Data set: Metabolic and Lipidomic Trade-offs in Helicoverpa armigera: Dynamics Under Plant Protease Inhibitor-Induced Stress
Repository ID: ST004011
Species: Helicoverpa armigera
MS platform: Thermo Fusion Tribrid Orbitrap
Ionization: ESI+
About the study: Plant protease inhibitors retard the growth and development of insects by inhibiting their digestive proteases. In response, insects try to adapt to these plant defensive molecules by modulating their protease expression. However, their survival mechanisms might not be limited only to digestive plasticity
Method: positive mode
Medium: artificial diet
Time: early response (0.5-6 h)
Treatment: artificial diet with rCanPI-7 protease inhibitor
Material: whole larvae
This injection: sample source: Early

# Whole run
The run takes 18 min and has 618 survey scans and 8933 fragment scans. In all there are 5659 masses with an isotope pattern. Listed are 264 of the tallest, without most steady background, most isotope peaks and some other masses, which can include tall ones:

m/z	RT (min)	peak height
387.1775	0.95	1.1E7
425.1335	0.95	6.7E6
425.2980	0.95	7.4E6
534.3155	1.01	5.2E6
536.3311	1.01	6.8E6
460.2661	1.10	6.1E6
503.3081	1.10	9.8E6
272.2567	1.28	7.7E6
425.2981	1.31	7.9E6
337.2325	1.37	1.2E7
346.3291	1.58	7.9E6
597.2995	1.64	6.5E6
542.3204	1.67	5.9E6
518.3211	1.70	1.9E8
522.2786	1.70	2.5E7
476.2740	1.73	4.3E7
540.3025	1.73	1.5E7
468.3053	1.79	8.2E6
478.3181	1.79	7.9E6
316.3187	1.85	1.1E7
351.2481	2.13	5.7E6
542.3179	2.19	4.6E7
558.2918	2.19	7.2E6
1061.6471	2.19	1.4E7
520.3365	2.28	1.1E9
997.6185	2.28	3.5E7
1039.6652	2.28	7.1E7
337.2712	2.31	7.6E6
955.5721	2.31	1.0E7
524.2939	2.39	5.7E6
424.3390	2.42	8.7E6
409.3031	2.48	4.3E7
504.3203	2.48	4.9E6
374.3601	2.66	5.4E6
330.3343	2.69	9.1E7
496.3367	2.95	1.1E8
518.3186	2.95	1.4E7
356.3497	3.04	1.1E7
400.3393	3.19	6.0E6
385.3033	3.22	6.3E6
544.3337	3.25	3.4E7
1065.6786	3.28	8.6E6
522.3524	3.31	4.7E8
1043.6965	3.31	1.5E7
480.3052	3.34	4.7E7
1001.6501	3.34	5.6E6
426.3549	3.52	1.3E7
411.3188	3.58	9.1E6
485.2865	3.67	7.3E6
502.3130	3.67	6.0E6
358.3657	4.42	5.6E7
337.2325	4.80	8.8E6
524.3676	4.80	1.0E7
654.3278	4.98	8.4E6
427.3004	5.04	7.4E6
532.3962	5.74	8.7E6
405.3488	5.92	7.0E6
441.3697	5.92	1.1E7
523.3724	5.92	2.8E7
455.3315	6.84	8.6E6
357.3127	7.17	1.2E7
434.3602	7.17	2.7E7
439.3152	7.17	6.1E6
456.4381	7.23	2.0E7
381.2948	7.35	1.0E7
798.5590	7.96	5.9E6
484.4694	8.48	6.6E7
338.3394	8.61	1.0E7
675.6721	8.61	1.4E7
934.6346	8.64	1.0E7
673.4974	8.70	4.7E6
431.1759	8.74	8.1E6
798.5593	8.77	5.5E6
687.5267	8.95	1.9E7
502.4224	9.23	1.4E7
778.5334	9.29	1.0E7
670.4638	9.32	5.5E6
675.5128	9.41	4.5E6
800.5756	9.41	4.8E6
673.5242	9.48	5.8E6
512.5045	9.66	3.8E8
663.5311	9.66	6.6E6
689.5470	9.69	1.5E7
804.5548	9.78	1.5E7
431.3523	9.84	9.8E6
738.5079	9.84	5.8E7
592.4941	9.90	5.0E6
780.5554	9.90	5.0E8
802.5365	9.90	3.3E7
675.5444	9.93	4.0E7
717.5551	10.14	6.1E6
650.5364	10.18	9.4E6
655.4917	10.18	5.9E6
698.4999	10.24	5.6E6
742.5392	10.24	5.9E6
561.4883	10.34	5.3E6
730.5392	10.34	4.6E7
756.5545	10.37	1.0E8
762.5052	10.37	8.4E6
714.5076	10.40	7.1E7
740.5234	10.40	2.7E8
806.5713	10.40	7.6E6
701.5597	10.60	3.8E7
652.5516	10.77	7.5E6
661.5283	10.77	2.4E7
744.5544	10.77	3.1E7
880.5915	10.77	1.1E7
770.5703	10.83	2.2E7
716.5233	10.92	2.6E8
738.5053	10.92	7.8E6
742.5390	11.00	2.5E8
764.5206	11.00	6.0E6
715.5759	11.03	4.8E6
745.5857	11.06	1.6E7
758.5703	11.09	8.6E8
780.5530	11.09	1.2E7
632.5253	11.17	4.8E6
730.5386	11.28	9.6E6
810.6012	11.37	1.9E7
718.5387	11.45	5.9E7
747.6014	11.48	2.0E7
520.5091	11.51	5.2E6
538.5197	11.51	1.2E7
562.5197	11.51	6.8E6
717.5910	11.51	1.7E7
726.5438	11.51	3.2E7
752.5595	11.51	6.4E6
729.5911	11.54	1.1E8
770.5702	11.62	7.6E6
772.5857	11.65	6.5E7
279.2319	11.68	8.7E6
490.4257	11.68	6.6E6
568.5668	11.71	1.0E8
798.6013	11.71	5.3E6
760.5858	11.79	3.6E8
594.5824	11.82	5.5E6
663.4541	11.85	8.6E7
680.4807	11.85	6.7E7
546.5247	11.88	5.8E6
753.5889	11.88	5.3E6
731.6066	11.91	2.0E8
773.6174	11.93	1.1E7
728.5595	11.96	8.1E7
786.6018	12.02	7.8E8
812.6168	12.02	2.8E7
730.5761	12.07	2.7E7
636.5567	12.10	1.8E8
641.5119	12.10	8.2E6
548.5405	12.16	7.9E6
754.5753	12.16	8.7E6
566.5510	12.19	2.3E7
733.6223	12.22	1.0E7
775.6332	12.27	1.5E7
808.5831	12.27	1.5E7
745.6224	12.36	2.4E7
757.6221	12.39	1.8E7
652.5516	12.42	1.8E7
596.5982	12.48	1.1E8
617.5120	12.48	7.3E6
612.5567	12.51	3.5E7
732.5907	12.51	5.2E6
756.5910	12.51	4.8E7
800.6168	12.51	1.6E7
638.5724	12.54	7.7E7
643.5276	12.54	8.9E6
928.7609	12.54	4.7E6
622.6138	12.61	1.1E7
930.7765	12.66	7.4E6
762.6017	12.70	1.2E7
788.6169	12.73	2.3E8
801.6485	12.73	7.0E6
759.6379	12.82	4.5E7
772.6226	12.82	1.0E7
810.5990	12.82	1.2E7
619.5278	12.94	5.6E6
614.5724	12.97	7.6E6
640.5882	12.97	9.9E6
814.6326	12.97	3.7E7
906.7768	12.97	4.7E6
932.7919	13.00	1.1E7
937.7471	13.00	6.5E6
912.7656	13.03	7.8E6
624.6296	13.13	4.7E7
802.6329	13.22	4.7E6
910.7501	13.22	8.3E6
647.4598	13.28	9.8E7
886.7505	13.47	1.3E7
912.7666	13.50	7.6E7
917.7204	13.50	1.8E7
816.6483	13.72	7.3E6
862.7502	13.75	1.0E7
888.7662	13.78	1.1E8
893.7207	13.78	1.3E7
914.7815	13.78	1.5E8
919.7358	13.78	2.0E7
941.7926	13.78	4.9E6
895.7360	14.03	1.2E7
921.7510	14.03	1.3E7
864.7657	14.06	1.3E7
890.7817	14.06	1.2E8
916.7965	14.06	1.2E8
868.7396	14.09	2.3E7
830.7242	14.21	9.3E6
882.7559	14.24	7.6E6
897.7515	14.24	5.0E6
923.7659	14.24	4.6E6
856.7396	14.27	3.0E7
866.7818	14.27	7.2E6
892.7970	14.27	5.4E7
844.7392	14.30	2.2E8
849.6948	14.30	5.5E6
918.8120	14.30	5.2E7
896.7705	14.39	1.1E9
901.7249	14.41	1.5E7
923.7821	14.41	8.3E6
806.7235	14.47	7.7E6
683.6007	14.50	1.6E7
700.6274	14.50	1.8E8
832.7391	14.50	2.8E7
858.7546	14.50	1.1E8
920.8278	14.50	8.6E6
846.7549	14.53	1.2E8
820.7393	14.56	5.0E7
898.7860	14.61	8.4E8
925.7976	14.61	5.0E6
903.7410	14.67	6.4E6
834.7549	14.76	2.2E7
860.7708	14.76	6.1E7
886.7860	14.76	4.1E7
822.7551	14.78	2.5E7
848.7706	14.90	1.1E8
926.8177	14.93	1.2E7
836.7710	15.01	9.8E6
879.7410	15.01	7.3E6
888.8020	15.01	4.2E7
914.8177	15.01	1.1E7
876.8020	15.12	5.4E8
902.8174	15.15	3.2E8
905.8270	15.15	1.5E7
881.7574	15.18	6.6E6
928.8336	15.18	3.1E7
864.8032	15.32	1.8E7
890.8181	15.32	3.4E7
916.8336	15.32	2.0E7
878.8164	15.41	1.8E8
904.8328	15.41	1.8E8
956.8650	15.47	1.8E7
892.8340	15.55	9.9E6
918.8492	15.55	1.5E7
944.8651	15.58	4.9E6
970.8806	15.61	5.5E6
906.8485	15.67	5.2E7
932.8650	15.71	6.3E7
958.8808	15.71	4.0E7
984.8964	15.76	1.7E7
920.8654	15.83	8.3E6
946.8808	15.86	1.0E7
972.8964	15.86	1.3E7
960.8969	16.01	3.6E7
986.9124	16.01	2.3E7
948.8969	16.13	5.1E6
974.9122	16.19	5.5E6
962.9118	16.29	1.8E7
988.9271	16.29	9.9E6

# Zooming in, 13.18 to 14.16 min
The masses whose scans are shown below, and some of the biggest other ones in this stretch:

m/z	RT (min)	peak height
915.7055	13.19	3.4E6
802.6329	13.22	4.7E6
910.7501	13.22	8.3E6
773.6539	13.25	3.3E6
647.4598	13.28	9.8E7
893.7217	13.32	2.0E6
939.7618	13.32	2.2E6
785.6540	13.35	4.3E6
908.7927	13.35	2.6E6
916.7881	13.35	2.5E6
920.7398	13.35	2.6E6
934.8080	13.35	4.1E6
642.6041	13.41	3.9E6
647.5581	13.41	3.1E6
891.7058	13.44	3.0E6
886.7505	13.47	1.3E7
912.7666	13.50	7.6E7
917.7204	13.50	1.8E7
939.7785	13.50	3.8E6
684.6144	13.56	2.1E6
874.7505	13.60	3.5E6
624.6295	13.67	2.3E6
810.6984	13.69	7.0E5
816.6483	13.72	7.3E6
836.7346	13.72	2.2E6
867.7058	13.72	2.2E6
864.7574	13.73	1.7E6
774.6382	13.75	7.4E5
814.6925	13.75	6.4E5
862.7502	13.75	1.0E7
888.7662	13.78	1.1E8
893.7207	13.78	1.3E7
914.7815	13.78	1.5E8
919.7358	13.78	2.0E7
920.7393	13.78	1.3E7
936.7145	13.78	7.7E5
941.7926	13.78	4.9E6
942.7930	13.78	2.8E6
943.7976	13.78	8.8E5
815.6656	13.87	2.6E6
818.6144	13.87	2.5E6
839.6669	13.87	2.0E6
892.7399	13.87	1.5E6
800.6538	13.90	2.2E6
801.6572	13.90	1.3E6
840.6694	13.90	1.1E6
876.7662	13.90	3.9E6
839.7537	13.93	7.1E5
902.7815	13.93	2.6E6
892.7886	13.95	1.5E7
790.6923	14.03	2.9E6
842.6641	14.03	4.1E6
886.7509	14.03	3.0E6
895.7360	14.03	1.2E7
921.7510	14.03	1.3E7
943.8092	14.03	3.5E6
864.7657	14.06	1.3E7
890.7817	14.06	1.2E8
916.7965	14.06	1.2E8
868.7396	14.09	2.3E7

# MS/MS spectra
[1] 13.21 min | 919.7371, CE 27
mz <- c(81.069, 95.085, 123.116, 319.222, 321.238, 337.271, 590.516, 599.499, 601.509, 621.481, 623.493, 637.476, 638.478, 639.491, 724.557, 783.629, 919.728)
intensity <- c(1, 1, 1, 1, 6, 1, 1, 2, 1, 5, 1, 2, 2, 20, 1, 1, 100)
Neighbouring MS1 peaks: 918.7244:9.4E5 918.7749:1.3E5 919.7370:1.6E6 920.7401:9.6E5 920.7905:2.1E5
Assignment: Best ion formula, uncertain: C57H100NaO7+.
Fragment ions: 919.728 precursor; 321.238 C18H34NaO3+; 319.222 C18H32NaO3+

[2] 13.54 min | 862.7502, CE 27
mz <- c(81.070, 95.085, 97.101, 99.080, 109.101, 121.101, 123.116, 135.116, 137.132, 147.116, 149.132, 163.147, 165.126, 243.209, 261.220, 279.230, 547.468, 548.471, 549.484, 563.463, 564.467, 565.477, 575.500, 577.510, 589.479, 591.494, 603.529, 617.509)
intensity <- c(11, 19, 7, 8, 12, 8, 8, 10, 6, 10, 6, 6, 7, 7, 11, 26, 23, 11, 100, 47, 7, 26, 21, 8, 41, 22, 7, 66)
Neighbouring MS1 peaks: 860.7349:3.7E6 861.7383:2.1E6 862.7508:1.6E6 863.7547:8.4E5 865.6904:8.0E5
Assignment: Best ion formula, uncertain: C53H100NO7+.
Fragment ions: 617.509 C39H69O5+; 603.529 C39H71O4+; 591.494 C37H67O5+; 589.479 C37H65O5+; 575.500 C37H67O4+; 565.477 C35H65O5+; 563.463 C35H63O5+; 549.484 C35H65O4+; 547.468 C35H63O4+; 279.230 C18H31O2+; 261.220 C18H29O+; 243.209 C18H27+; 165.126 C11H17O+; 163.147 C12H19+; 149.132 C11H17+; 147.116 C11H15+; 137.132 C10H17+; 135.116 C10H15+; 123.116 C9H15+; 121.101 C9H13+; 109.101 C8H13+; 99.080 C6H11O+; 97.101 C7H13+; 95.085 C7H11+; 81.070 C6H9+

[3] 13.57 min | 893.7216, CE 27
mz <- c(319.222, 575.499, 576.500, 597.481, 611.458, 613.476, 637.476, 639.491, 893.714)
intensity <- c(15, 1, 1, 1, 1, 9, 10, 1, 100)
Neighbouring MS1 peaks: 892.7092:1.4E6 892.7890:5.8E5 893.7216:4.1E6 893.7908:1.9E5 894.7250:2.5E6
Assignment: Best ion formula, uncertain: C55H98NaO7+.
Fragment ions: 893.714 precursor; 637.476 C39H66NaO5+; 319.222 C18H32NaO3+

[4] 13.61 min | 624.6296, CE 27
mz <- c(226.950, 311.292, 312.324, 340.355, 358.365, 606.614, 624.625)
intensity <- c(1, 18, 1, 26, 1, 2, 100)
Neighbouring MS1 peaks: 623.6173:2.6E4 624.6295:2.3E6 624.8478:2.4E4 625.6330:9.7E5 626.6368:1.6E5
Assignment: Likely formula C40H81NO3 ([M+H]+, ion C40H82NO3+).
Fragment ions: 624.625 precursor; 606.614 C40H80NO2+ loss of H2O; 358.365 C22H48NO2+; 340.355 C22H46NO+; 311.292 C20H39O2+

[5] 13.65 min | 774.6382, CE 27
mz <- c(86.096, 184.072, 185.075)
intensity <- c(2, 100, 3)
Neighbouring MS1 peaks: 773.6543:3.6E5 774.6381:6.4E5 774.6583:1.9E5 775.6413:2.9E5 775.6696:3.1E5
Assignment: [M+H]+ of PC O-36:1, C44H88NO7P. A better scan would help confirm this.
Fragment ions: 184.072 C5H15NO4P+

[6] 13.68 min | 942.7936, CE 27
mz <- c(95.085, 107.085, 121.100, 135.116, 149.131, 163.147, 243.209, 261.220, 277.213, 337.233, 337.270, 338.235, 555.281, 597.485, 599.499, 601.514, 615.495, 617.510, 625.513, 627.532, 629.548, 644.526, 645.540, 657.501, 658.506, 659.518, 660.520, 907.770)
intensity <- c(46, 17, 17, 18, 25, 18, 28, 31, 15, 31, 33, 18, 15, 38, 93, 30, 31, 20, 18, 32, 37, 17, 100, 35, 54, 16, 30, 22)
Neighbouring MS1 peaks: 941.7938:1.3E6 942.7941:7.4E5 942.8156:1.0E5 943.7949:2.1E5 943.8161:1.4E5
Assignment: By mass alone: 149.131 C11H17+, 135.116 C10H15+, 121.100 C9H13+, 107.085 C8H11+, 95.085 C7H11+.

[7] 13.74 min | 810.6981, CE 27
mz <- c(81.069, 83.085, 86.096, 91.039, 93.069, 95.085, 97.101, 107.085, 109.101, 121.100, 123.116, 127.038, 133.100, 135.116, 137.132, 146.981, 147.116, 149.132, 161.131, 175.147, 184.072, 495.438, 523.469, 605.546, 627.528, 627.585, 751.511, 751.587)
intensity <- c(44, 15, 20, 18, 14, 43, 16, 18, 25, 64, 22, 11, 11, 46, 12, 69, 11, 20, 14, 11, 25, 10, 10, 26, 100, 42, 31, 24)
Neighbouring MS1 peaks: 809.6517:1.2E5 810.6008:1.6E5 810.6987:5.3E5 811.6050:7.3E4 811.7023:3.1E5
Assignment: By mass alone: 149.132 C11H17+, 147.116 C11H15+, 137.132 C10H17+, 135.116 C10H15+, 133.100 C10H13+, 123.116 C9H15+, 121.100 C9H13+, 109.101 C8H13+, 107.085 C8H11+, 97.101 C7H13+, 95.085 C7H11+, 93.069 C7H9+, 91.039 C3H7O3+, 86.096 C5H12N+, 83.085 C6H11+, 81.069 C6H9+.

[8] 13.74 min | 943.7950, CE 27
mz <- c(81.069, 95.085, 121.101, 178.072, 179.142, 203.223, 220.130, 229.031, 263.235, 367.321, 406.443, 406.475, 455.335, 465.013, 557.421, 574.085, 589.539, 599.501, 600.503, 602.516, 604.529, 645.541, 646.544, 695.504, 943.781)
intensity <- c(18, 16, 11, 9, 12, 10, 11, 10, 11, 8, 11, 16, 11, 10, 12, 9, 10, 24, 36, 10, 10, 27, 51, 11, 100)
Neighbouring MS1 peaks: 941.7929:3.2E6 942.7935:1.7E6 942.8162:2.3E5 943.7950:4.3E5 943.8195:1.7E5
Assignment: By mass alone: 121.101 C9H13+, 95.085 C7H11+, 81.069 C6H9+.

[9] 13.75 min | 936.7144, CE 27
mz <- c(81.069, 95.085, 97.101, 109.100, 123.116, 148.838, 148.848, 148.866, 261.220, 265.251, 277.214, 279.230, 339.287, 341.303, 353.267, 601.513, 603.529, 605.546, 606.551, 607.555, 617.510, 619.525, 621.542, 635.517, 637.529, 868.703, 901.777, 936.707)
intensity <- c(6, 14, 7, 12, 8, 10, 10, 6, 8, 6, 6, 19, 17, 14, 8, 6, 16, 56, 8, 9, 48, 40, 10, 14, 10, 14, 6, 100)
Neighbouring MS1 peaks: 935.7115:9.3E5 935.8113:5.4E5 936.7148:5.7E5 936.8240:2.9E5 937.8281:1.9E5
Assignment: By mass alone: 123.116 C9H15+, 109.100 C8H13+, 97.101 C7H13+, 95.085 C7H11+, 81.069 C6H9+.

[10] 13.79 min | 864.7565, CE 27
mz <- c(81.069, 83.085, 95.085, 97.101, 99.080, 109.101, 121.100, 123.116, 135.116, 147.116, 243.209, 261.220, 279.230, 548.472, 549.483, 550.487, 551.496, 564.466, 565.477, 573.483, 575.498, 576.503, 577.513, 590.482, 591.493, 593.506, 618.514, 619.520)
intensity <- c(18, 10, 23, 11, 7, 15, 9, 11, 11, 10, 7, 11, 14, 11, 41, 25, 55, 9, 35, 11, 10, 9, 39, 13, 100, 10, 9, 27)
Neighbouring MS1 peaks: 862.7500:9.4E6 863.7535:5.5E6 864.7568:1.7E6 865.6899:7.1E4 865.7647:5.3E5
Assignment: Best ion formula, uncertain: C53H100NO7+.

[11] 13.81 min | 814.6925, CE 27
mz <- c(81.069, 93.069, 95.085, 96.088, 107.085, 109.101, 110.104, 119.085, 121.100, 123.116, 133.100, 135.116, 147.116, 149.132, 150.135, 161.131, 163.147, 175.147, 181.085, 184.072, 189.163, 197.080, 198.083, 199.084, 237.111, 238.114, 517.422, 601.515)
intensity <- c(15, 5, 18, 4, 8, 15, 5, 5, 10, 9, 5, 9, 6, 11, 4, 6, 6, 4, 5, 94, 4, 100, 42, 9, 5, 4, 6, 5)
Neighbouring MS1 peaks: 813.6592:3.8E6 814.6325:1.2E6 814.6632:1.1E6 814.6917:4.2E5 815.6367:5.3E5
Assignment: By mass alone: 163.147 C12H19+, 161.131 C12H17+, 149.132 C11H17+, 147.116 C11H15+, 135.116 C10H15+, 123.116 C9H15+, 121.100 C9H13+, 109.101 C8H13+, 107.085 C8H11+, 95.085 C7H11+, 93.069 C7H9+, 81.069 C6H9+. The spectrum may be mixed.

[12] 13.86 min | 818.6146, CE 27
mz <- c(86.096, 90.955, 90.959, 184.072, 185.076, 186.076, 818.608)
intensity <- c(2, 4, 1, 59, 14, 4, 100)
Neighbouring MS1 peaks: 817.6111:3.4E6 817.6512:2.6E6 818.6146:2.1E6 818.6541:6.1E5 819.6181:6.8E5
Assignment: Likely formula C48H84NO7P ([M+H]+, ion C48H85NO7P+). Likely class: Glycerophospholipids.
Fragment ions: 818.608 precursor; 184.072 C5H15NO4P+

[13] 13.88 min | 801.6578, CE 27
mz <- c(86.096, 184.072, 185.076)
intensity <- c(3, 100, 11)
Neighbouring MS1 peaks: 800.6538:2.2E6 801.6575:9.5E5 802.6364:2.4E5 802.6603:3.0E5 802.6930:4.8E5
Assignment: Likely the lipid PC O-38:2 (C46H90NO7P, [M+H]+). What was isolated is the M+1 isotope of that ion.

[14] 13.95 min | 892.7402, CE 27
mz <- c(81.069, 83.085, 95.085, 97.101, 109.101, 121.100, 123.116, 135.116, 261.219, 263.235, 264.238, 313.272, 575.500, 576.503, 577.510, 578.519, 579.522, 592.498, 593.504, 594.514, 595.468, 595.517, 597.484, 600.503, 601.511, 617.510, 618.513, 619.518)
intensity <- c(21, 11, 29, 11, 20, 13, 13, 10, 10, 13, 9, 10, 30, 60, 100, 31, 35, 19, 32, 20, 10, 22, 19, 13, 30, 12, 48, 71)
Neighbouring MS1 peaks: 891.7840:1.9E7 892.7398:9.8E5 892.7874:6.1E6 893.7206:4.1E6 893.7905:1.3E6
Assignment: Best ion formula, uncertain: C57H98NO6+. The spectrum may be mixed.
Fragment ions: 617.510 C39H69O5+; 601.511 C39H69O4+; 597.484 C39H65O4+; 595.468 C39H63O4+; 575.500 C37H67O4+; 313.272 C19H37O3+; 263.235 C18H31O+; 261.219 C18H29O+; 135.116 C10H15+; 123.116 C9H15+; 121.100 C9H13+; 109.101 C8H13+; 97.101 C7H13+; 95.085 C7H11+; 83.085 C6H11+; 81.069 C6H9+

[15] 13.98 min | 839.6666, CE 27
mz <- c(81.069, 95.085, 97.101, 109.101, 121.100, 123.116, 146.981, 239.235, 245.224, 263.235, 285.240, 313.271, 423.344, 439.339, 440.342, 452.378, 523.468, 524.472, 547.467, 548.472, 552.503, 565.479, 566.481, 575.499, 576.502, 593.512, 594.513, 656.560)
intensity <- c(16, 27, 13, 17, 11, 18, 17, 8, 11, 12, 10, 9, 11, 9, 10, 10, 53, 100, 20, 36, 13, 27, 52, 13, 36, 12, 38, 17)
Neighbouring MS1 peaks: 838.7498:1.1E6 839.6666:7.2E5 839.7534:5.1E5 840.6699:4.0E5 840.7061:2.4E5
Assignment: By mass alone: 123.116 C9H15+, 121.100 C9H13+, 109.101 C8H13+, 97.101 C7H13+, 95.085 C7H11+, 81.069 C6H9+.

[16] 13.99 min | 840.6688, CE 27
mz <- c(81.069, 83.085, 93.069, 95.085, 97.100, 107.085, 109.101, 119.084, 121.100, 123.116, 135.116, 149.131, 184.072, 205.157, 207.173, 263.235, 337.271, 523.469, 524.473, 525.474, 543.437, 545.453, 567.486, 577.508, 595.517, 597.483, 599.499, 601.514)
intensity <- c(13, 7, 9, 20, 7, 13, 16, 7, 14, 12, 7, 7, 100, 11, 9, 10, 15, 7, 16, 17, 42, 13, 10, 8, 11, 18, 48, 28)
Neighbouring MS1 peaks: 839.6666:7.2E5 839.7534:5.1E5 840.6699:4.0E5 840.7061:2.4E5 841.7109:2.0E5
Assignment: By mass alone: 135.116 C10H15+, 123.116 C9H15+, 121.100 C9H13+, 109.101 C8H13+, 107.085 C8H11+, 97.100 C7H13+, 95.085 C7H11+, 93.069 C7H9+, 83.085 C6H11+, 81.069 C6H9+. The spectrum may be mixed.

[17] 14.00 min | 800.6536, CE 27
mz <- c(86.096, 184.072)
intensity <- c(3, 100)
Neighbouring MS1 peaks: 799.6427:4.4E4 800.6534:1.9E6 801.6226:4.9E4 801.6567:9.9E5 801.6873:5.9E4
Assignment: Likely the lipid PC O-38:2 (C46H90NO7P, [M+H]+).
Fragment ions: 184.072 C5H15NO4P+

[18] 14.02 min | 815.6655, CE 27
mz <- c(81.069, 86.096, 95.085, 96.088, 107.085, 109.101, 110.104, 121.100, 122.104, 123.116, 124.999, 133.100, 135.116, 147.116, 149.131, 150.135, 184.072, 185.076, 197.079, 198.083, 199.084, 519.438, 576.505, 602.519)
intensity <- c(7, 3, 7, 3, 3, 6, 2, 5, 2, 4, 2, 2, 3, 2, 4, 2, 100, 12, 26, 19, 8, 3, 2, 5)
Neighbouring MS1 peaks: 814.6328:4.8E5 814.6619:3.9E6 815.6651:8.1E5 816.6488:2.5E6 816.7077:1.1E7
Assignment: A weak lead: PC O-38:3, C46H88NO7P, [M+NH4]+. Another ion of the same compound would help confirm this.
Fragment ions: 197.079 C10H13O4+; 184.072 C5H15NO4P+; 149.131 C11H17+; 121.100 C9H13+; 109.101 C8H13+; 95.085 C7H11+; 81.069 C6H9+

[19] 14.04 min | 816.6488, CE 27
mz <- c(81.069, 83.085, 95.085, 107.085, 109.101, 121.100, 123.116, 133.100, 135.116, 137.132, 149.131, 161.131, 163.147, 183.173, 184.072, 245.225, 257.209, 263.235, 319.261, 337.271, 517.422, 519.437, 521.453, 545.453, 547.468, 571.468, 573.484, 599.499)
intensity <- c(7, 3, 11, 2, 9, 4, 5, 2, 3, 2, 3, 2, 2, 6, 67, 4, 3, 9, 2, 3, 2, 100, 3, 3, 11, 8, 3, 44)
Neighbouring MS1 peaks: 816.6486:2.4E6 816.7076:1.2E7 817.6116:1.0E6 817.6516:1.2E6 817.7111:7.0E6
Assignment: Likely the lipid PC 38:1 (C46H90NO8P, [M+H]+). A better scan would help confirm this. The spectrum may be mixed.
Fragment ions: 547.468 C35H63O4+; 519.437 C33H59O4+; 263.235 C18H31O+; 184.072 C5H15NO4P+; 183.173 C12H23O+; 123.116 C9H15+; 109.101 C8H13+; 95.085 C7H11+; 81.069 C6H9+

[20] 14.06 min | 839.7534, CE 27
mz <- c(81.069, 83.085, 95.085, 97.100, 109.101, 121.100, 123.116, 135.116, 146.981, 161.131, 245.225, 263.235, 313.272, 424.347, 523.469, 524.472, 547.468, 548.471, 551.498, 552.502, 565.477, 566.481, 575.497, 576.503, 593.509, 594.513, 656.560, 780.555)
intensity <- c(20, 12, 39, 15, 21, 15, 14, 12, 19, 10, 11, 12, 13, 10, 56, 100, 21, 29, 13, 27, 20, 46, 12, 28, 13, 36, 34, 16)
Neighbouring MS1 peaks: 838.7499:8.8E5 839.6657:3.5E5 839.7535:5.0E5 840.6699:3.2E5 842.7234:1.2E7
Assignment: Composition C51H100NO7+; not identified further. Likely class: Glycerolipids. What was isolated is the M+1 isotope of that ion.

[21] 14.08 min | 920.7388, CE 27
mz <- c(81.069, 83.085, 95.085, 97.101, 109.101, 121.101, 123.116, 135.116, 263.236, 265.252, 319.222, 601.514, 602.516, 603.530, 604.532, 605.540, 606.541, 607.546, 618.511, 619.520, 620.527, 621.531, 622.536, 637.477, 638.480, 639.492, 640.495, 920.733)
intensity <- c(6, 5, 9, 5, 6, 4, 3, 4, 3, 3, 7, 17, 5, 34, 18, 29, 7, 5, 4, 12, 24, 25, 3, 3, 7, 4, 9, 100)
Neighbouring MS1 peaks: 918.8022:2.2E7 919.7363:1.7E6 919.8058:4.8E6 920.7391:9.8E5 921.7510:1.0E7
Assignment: Best ion formula, uncertain: C57H100NaO7+.

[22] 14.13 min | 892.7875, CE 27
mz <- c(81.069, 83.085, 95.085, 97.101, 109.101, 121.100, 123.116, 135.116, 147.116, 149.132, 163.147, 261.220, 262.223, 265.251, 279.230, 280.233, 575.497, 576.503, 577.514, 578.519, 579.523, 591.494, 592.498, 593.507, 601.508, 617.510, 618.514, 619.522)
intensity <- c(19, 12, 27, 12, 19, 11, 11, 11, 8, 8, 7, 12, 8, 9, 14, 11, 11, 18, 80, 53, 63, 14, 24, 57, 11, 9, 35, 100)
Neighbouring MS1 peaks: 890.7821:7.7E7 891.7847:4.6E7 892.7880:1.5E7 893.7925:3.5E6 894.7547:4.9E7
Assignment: Composition C55H104NO7+; not identified further. Likely class: Glycerolipids. What was isolated is the M+2 isotope of that ion.

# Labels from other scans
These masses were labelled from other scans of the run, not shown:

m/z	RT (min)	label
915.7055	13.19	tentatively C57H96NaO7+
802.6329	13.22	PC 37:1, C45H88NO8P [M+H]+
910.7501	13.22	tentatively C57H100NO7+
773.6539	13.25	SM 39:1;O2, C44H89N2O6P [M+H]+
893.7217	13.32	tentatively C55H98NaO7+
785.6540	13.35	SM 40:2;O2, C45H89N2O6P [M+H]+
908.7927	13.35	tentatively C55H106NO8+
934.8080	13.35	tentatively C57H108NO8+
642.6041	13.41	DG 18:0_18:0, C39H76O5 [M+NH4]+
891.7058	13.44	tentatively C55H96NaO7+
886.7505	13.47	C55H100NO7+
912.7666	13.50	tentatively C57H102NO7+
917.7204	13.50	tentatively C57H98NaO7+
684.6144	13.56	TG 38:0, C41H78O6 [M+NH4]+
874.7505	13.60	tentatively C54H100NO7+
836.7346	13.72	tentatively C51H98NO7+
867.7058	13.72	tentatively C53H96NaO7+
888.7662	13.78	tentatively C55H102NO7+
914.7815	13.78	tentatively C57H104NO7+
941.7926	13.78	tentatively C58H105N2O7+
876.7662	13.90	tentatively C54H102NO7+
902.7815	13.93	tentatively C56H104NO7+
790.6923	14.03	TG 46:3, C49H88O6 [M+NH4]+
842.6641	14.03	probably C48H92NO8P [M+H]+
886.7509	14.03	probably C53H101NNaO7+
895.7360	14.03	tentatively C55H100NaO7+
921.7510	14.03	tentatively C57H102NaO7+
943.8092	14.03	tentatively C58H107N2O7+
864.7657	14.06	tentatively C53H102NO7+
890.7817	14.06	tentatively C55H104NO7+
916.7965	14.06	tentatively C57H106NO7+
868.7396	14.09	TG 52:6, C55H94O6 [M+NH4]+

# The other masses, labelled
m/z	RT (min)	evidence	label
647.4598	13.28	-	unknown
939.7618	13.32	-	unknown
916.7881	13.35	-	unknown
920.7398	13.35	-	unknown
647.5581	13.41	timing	probably [M+Na]+ of the molecule that gives 642.6041 (DG 18:0_18:0)
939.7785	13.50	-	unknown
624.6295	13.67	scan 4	probably C40H81NO3 [M+H]+
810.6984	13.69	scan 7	unknown
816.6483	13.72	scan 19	likely PC 38:1, C46H90NO8P [M+H]+ (the spectrum may be mixed)
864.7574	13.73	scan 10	perhaps an isotope peak of C53H100NO7+
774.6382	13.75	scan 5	likely PC O-36:1, C44H88NO7P [M+H]+
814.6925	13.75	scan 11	unknown
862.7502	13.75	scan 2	tentatively C53H100NO7+
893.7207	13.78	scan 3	tentatively C55H98NaO7+
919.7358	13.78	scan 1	tentatively C57H100NaO7+
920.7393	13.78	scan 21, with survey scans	probably an isotope peak of 919.7358
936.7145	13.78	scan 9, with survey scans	probably an isotope peak of 935.7109
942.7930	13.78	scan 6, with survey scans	probably an isotope peak of 941.7926
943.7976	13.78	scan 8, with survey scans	probably an isotope peak of 941.7926
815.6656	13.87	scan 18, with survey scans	probably an isotope peak of 812.6558, and not the ion that its scan alone suggests
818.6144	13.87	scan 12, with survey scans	probably an isotope peak of 817.6110, and not the ion that its scan alone suggests
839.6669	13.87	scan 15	unknown
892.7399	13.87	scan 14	tentatively C57H98NO6+ (the spectrum may be mixed)
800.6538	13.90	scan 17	likely PC O-38:2, C46H90NO7P [M+H]+
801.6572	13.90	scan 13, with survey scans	probably an isotope peak of 800.6538
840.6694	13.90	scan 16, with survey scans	probably an isotope peak of 839.6669
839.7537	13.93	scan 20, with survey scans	probably an isotope peak of 838.7501
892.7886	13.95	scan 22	perhaps an isotope peak of C55H104NO7+

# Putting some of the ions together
- At 13.41 min, 2 masses probably come from one molecule, DG 18:0_18:0 (C39H76O5): 642.6041 [M+NH4]+ and 647.5581 [M+Na]+.